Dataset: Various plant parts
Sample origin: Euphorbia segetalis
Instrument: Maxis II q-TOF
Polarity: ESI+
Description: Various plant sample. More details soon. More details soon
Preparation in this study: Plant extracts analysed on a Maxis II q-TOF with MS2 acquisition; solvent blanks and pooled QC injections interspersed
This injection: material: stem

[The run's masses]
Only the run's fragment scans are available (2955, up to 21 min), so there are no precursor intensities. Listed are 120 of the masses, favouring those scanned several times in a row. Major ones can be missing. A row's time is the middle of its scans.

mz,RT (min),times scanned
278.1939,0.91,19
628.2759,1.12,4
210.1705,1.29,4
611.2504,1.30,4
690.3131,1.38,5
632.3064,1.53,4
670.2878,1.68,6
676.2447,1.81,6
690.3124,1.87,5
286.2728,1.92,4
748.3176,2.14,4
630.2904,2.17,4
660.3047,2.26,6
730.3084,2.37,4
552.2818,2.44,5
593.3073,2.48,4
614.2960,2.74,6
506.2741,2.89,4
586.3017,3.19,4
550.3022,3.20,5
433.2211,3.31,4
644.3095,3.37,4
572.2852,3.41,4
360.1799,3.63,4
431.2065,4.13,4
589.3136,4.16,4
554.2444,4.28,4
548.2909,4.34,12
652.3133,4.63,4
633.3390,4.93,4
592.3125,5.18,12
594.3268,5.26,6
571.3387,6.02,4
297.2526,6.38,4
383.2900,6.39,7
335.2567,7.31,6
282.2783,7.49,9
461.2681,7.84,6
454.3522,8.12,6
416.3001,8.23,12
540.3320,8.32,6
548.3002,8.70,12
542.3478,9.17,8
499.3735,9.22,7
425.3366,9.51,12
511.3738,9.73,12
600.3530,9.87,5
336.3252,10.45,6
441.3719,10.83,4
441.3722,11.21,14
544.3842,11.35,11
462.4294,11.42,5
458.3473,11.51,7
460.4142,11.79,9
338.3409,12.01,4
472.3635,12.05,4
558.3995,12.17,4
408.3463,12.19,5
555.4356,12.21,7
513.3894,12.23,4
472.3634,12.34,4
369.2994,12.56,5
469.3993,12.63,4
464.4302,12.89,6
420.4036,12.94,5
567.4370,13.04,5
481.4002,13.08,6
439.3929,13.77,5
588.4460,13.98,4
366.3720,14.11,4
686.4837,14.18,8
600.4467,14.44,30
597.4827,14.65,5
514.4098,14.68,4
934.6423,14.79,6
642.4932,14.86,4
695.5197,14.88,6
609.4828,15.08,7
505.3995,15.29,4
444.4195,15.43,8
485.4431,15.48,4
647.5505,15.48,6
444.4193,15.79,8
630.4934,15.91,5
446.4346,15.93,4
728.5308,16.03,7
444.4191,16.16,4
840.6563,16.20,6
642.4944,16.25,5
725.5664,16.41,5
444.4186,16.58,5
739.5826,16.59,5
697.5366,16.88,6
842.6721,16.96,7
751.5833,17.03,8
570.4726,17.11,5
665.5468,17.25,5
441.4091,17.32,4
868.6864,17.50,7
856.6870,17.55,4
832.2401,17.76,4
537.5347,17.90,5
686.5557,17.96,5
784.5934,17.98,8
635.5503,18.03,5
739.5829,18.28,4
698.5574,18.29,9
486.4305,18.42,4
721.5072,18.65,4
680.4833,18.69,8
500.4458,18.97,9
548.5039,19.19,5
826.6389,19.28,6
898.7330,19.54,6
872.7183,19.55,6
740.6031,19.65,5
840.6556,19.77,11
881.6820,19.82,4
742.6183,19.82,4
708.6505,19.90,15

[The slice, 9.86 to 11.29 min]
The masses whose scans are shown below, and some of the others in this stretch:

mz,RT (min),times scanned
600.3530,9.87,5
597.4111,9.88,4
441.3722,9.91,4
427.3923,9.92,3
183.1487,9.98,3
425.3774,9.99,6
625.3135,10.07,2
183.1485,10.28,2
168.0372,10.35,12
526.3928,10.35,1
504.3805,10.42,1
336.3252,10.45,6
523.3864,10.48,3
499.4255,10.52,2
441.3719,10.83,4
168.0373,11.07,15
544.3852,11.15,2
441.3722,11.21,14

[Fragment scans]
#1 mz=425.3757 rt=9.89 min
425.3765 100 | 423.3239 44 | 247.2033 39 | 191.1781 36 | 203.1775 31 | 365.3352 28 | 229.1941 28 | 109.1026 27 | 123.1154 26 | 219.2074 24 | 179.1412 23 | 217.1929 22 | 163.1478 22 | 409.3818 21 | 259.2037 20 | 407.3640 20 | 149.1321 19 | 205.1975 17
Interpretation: Losses from the precursor: H2O to 407.3640. Fragments: 247.2033 C17H27O+, 203.1775 C15H23+, 191.1781 C14H23+. Tentative composition C30H49O+.

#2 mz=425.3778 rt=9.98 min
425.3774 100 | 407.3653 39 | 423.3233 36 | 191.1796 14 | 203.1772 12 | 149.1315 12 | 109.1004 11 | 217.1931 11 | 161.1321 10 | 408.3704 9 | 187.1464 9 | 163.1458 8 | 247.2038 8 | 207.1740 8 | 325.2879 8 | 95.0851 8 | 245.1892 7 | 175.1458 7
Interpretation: Assigned product ions: 407.3653 C30H47+, 191.1796 C14H23+. Composition C30H49O+; not identified further.
Structure candidates, most likely first: Protopanaxadiol, CC(C)=CCCC(C)(O)C1CCC2(C)C1C(O)CC1C3(C)CCC(O)C(C)(C)C3CCC12C as [M+H-2H2O]+: 0.14; Dipterocarpol, CC(C)=CCCC(C)(O)C1CCC2(C)C1CCC1C3(C)CCC(=O)C(C)(C)C3CCC12C as [M+H-H2O]+: 0.06; CC(C)=CCCC(C)C1CCC2(C)C3=C(CCC12C)C1(C)CCC(=O)C(C)(C)C1CC3 as [M+H]+: 0.06; none of these: 0.74

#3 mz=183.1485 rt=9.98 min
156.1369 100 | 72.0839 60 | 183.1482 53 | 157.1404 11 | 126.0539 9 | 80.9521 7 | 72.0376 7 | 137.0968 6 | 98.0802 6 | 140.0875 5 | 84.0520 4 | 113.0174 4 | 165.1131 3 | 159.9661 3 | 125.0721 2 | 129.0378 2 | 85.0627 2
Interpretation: Peaks explained: 156.1369 C9H18NO+, 137.0968 C9H13O+. Likely formula C10H18N2O ([M+H]+, ion C10H19N2O+).
Structure candidates, most likely first: N-(1-cyano-2-methylpropyl)-3-methylbutanamide, CC(C)CC(=O)NC(C#N)C(C)C as [M+H]+: 0.08; Valrocemide, CCCC(CCC)C(=O)NCC(N)=O as [M+H-H2O]+: 0.04; N-(1-cyano-2-methylpropyl)-2,2-dimethylpropanamide, CC(C)C(C#N)NC(=O)C(C)(C)C as [M+H]+: 0.04; none of these: 0.84

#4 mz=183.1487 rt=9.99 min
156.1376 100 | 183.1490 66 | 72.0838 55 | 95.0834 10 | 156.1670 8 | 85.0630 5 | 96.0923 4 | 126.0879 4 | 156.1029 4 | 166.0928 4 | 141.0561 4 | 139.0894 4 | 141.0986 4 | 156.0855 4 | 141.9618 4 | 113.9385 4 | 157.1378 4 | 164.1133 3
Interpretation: Losses from the precursor: HCN to 156.1376. Likely formula C10H18N2O ([M+H]+, ion C10H19N2O+). A better scan would help confirm this.
Structure candidates, most likely first: N-(1-cyano-2-methylpropyl)-3-methylbutanamide, CC(C)CC(=O)NC(C#N)C(C)C as [M+H]+: 0.07; Valrocemide, CCCC(CCC)C(=O)NCC(N)=O as [M+H-H2O]+: 0.04; N-(1-cyano-2-methylpropyl)-2,2-dimethylpropanamide, CC(C)C(C#N)NC(=O)C(C)(C)C as [M+H]+: 0.03; none of these: 0.86

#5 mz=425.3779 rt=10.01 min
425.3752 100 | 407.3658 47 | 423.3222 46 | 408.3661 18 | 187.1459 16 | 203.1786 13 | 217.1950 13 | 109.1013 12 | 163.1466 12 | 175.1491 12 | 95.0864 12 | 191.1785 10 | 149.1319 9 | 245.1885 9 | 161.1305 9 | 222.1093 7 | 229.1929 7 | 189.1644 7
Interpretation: Assigned ions: 407.3658 C30H47+, 217.1950 C16H25+, 203.1786 C15H23+, 187.1459 C14H19+. Composition C30H49O+; not identified further.

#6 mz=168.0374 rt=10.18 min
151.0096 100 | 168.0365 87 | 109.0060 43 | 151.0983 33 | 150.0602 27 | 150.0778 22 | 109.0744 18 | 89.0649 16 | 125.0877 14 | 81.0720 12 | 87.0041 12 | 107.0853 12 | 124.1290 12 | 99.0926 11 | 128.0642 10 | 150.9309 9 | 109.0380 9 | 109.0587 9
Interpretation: Losses from the precursor: NH3 to 151.0096.

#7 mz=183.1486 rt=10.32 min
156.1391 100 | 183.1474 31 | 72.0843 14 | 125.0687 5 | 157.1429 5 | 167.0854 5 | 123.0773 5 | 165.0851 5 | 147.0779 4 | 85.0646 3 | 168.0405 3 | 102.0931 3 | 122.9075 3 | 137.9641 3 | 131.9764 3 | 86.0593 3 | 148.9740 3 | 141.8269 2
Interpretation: Likely formula C10H18N2O ([M+H]+, ion C10H19N2O+).
Structure candidates, most likely first: N-(1-cyano-2-methylpropyl)-3-methylbutanamide, CC(C)CC(=O)NC(C#N)C(C)C as [M+H]+: 0.08; Valrocemide, CCCC(CCC)C(=O)NCC(N)=O as [M+H-H2O]+: 0.04; N-(1-cyano-2-methylpropyl)-2,2-dimethylpropanamide, CC(C)C(C#N)NC(=O)C(C)(C)C as [M+H]+: 0.04; none of these: 0.84

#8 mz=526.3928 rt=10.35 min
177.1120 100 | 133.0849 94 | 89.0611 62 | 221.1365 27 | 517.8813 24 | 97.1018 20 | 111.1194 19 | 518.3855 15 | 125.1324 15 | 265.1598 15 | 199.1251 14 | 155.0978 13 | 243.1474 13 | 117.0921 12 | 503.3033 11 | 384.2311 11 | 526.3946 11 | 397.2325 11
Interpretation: Small ions: 125.1324 C9H17+, 97.1018 C7H13+, 89.0611 C4H9O2+. Possible markers: 89.0611 (polyethylene glycol unit). Candidate ion formulas, none certain: C26H56NO9+ 0.12.

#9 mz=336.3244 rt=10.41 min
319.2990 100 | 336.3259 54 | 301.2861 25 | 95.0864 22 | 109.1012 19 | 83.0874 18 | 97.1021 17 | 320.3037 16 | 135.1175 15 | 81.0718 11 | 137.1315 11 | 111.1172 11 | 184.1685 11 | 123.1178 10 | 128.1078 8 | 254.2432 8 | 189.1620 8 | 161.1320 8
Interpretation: Losses from the precursor: NH3 to 319.2990, H2O + NH3 to 301.2861. Fragment formulas: 319.2990 C22H39O+, 301.2861 C22H37+, 95.0864 C7H11+. Tentative composition C22H42NO+.

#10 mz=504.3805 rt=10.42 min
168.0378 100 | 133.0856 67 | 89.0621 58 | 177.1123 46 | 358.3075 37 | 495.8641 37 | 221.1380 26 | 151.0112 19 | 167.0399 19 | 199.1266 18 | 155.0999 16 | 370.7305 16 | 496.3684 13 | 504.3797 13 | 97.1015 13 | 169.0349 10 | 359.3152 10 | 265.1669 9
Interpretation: Small ions: 97.1015 C7H13+.

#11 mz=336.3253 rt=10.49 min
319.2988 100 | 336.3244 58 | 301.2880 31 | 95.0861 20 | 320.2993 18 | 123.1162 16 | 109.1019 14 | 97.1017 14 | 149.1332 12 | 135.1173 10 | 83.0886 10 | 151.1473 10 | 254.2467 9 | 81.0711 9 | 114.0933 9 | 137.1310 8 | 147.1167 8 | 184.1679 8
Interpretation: Fragments: 319.2988 C22H39O+, 301.2880 C22H37+. Composition C22H42NO+; not identified further.

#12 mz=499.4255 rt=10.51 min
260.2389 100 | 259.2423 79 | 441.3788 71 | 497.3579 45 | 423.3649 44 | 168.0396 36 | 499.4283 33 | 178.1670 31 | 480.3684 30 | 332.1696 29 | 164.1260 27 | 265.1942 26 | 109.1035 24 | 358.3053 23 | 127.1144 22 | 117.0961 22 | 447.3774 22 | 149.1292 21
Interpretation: Small ions: 164.1260 C7H18NO3+.

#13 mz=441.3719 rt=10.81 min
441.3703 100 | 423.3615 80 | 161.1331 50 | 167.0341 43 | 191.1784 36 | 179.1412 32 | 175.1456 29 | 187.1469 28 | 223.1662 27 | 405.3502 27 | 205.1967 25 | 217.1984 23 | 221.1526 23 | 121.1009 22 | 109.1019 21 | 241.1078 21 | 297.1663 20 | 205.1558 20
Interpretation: Assigned product ions: 423.3615 C30H47O+, 161.1331 C12H17+. Composition C30H49O2+; not identified further.

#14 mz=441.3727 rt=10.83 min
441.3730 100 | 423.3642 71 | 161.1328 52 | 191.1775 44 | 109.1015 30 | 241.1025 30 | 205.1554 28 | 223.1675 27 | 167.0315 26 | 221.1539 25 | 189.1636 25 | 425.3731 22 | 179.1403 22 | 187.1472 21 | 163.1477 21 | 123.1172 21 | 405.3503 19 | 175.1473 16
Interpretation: Peaks explained: 423.3642 C30H47O+, 191.1775 C14H23+, 161.1328 C12H17+, 109.1015 C8H13+. Composition C30H49O2+; not identified further.

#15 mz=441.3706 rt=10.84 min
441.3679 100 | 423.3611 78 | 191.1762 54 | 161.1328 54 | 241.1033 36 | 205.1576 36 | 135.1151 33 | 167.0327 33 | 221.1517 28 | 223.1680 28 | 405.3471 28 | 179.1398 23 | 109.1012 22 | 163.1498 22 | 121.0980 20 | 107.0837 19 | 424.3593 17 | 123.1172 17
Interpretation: Fragment formulas: 423.3611 C30H47O+, 161.1328 C12H17+. Composition C30H49O2+; not identified further.

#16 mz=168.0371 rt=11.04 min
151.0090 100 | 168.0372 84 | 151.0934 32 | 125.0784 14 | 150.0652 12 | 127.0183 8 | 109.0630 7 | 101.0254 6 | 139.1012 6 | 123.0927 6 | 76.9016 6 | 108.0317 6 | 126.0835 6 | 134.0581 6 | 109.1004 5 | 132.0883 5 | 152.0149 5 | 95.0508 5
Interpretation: Losses from the precursor: NH3 to 151.0090.

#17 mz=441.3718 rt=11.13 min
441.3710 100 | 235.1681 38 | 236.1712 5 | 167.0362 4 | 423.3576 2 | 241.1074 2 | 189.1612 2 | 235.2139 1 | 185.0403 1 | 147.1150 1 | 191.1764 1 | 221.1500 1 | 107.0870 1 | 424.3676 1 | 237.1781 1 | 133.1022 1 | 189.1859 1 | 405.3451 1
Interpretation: Fragments: 423.3576 C30H47O+, 235.1681 C15H23O2+. Likely formula C30H48O2 ([M+H]+, ion C30H49O2+).
Structure candidates for C30H48O2 [M+H]+, most likely first: Olean-12-en-28-oic acid, CC1(C)CCC2(C(=O)O)CCC3(C)C(=CCC4C5(C)CCCC(C)(C)C5CCC43C)C2C1: 0.09; 11-oxo-beta-amyrin, CC1(C)CCC2(C)CCC3(C)C(=CC(=O)C4C5(C)CCC(O)C(C)(C)C5CCC43C)C2C1: 0.05; none of these: 0.86

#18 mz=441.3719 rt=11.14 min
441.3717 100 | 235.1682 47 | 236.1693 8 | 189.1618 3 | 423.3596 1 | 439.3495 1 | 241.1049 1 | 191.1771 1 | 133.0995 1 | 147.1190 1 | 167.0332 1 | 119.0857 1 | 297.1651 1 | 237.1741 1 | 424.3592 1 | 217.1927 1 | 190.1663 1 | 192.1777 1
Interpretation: Assigned product ions: 235.1682 C15H23O2+, 189.1618 C14H21+. Likely formula C30H48O2 ([M+H]+, ion C30H49O2+).
Structure candidates for C30H48O2 [M+H]+, most likely first: Olean-12-en-28-oic acid, CC1(C)CCC2(C(=O)O)CCC3(C)C(=CCC4C5(C)CCCC(C)(C)C5CCC43C)C2C1: 0.09; 11-oxo-beta-amyrin, CC1(C)CCC2(C)CCC3(C)C(=CC(=O)C4C5(C)CCC(O)C(C)(C)C5CCC43C)C2C1: 0.05; none of these: 0.86

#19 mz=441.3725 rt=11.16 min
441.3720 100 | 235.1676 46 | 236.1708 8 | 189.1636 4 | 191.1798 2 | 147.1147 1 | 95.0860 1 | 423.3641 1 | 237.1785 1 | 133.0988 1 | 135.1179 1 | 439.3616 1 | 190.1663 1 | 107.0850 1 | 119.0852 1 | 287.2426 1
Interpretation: Assigned ions: 235.1676 C15H23O2+, 189.1636 C14H21+. Likely formula C30H48O2 ([M+H]+, ion C30H49O2+).
Structure candidates for C30H48O2 [M+H]+, most likely first: Olean-12-en-28-oic acid, CC1(C)CCC2(C(=O)O)CCC3(C)C(=CCC4C5(C)CCCC(C)(C)C5CCC43C)C2C1: 0.09; 11-oxo-beta-amyrin, CC1(C)CCC2(C)CCC3(C)C(=CC(=O)C4C5(C)CCC(O)C(C)(C)C5CCC43C)C2C1: 0.05; none of these: 0.86

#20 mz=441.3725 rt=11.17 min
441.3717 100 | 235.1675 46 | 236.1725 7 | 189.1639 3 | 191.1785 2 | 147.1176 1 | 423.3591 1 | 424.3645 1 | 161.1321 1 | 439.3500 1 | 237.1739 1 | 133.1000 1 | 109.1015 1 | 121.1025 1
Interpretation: Peaks explained: 235.1675 C15H23O2+, 189.1639 C14H21+. Likely formula C30H48O2 ([M+H]+, ion C30H49O2+).
Structure candidates for C30H48O2 [M+H]+, most likely first: Olean-12-en-28-oic acid, CC1(C)CCC2(C(=O)O)CCC3(C)C(=CCC4C5(C)CCCC(C)(C)C5CCC43C)C2C1: 0.09; 11-oxo-beta-amyrin, CC1(C)CCC2(C)CCC3(C)C(=CC(=O)C4C5(C)CCC(O)C(C)(C)C5CCC43C)C2C1: 0.05; none of these: 0.86

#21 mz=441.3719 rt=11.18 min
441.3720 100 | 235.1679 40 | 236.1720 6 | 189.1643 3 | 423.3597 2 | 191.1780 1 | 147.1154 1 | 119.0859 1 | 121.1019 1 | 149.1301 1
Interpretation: Assigned product ions: 423.3597 C30H47O+, 235.1679 C15H23O2+, 189.1643 C14H21+. Likely formula C30H48O2 ([M+H]+, ion C30H49O2+).
Structure candidates for C30H48O2 [M+H]+, most likely first: Olean-12-en-28-oic acid, CC1(C)CCC2(C(=O)O)CCC3(C)C(=CCC4C5(C)CCCC(C)(C)C5CCC43C)C2C1: 0.09; 11-oxo-beta-amyrin, CC1(C)CCC2(C)CCC3(C)C(=CC(=O)C4C5(C)CCC(O)C(C)(C)C5CCC43C)C2C1: 0.05; none of these: 0.86

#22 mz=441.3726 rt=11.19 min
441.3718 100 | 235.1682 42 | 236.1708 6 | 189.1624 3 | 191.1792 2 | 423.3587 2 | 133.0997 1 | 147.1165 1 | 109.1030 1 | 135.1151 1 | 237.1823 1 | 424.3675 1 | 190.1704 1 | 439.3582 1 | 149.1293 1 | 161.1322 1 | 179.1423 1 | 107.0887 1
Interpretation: Fragments: 235.1682 C15H23O2+, 189.1624 C14H21+. Likely formula C30H48O2 ([M+H]+, ion C30H49O2+).
Structure candidates for C30H48O2 [M+H]+, most likely first: Olean-12-en-28-oic acid, CC1(C)CCC2(C(=O)O)CCC3(C)C(=CCC4C5(C)CCCC(C)(C)C5CCC43C)C2C1: 0.09; 11-oxo-beta-amyrin, CC1(C)CCC2(C)CCC3(C)C(=CC(=O)C4C5(C)CCC(O)C(C)(C)C5CCC43C)C2C1: 0.05; none of these: 0.86

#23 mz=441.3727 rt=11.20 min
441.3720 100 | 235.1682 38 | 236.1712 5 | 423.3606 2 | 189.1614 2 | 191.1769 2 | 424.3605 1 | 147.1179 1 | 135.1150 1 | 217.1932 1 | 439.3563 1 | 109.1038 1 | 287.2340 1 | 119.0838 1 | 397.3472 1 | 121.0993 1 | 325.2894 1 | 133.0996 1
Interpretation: Peaks explained: 423.3606 C30H47O+, 235.1682 C15H23O2+. Likely formula C30H48O2 ([M+H]+, ion C30H49O2+).
Structure candidates for C30H48O2 [M+H]+, most likely first: Olean-12-en-28-oic acid, CC1(C)CCC2(C(=O)O)CCC3(C)C(=CCC4C5(C)CCCC(C)(C)C5CCC43C)C2C1: 0.09; 11-oxo-beta-amyrin, CC1(C)CCC2(C)CCC3(C)C(=CC(=O)C4C5(C)CCC(O)C(C)(C)C5CCC43C)C2C1: 0.05; none of these: 0.86

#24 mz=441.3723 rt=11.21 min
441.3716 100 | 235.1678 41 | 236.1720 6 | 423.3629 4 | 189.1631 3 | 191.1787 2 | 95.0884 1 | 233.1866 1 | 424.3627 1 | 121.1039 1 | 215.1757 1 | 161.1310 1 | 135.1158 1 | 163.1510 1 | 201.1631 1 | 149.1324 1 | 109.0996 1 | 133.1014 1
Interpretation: Likely formula C30H48O2 ([M+H]+, ion C30H49O2+).
Structure candidates for C30H48O2 [M+H]+, most likely first: Olean-12-en-28-oic acid, CC1(C)CCC2(C(=O)O)CCC3(C)C(=CCC4C5(C)CCCC(C)(C)C5CCC43C)C2C1: 0.09; 11-oxo-beta-amyrin, CC1(C)CCC2(C)CCC3(C)C(=CC(=O)C4C5(C)CCC(O)C(C)(C)C5CCC43C)C2C1: 0.05; none of these: 0.86

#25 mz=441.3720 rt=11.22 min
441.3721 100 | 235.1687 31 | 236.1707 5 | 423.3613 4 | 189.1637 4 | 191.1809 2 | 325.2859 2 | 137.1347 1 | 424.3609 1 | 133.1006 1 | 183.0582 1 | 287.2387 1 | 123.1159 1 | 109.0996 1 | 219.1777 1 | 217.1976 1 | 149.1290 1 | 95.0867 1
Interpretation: Assigned ions: 423.3613 C30H47O+, 235.1687 C15H23O2+. Likely formula C30H48O2 ([M+H]+, ion C30H49O2+).
Structure candidates for C30H48O2 [M+H]+, most likely first: Olean-12-en-28-oic acid, CC1(C)CCC2(C(=O)O)CCC3(C)C(=CCC4C5(C)CCCC(C)(C)C5CCC43C)C2C1: 0.09; 11-oxo-beta-amyrin, CC1(C)CCC2(C)CCC3(C)C(=CC(=O)C4C5(C)CCC(O)C(C)(C)C5CCC43C)C2C1: 0.05; none of these: 0.86

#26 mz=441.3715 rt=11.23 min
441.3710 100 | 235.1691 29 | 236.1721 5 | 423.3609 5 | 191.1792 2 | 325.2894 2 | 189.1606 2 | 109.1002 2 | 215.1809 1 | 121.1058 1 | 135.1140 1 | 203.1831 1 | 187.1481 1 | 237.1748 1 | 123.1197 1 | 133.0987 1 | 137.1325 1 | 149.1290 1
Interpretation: Fragments: 423.3609 C30H47O+, 325.2894 C24H37+, 235.1691 C15H23O2+, 191.1792 C14H23+. Likely formula C30H48O2 ([M+H]+, ion C30H49O2+).
Structure candidates for C30H48O2 [M+H]+, most likely first: Olean-12-en-28-oic acid, CC1(C)CCC2(C(=O)O)CCC3(C)C(=CCC4C5(C)CCCC(C)(C)C5CCC43C)C2C1: 0.09; 11-oxo-beta-amyrin, CC1(C)CCC2(C)CCC3(C)C(=CC(=O)C4C5(C)CCC(O)C(C)(C)C5CCC43C)C2C1: 0.05; none of these: 0.86

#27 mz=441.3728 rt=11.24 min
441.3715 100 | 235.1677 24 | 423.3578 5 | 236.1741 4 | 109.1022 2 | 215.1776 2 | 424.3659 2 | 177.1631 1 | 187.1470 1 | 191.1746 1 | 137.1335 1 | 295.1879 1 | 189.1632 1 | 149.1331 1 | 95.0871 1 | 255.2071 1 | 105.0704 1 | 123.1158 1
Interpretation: Assigned product ions: 423.3578 C30H47O+, 235.1677 C15H23O2+. Composition C30H49O2+; not identified further.

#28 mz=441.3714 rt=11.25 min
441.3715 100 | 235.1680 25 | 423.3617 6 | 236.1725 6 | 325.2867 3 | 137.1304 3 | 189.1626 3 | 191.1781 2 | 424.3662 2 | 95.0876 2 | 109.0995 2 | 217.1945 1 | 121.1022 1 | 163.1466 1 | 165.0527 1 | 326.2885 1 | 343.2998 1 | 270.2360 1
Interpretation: Assigned product ions: 423.3617 C30H47O+, 325.2867 C24H37+, 235.1680 C15H23O2+, 191.1781 C14H23+, 189.1626 C14H21+, 137.1304 C10H17+. Likely formula C30H48O2 ([M+H]+, ion C30H49O2+). Class: Prenol lipids.

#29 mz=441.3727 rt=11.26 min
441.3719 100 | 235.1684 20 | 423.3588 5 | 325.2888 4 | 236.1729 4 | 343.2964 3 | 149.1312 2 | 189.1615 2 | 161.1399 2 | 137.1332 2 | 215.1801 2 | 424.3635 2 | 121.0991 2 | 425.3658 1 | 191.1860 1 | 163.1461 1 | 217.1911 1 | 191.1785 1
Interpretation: Assigned product ions: 423.3588 C30H47O+, 235.1684 C15H23O2+. Composition C30H49O2+; not identified further.

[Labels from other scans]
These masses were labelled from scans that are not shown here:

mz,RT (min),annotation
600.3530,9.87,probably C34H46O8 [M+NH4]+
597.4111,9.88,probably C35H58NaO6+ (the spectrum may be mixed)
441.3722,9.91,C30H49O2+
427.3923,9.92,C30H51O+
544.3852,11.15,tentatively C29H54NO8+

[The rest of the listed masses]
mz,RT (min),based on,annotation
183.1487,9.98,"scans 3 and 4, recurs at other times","probably C10H18N2O [M+H]+ (perhaps background, or a peak's tail)"
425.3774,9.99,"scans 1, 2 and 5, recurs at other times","tentatively C30H49O+ (perhaps background, or a peak's tail)"
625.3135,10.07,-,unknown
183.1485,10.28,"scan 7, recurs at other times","probably C10H18N2O [M+H]+ (perhaps background, or a peak's tail)"
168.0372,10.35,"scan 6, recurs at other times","unknown (perhaps background, or a peak's tail)"
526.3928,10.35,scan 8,unknown
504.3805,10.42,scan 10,unknown
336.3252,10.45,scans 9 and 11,tentatively C22H42NO+
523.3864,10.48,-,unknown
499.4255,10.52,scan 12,unknown
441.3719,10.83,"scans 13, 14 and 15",C30H49O2+
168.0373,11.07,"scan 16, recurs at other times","unknown (perhaps background, or a peak's tail)"
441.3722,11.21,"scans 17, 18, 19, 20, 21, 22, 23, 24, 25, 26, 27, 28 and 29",probably C30H48O2 [M+H]+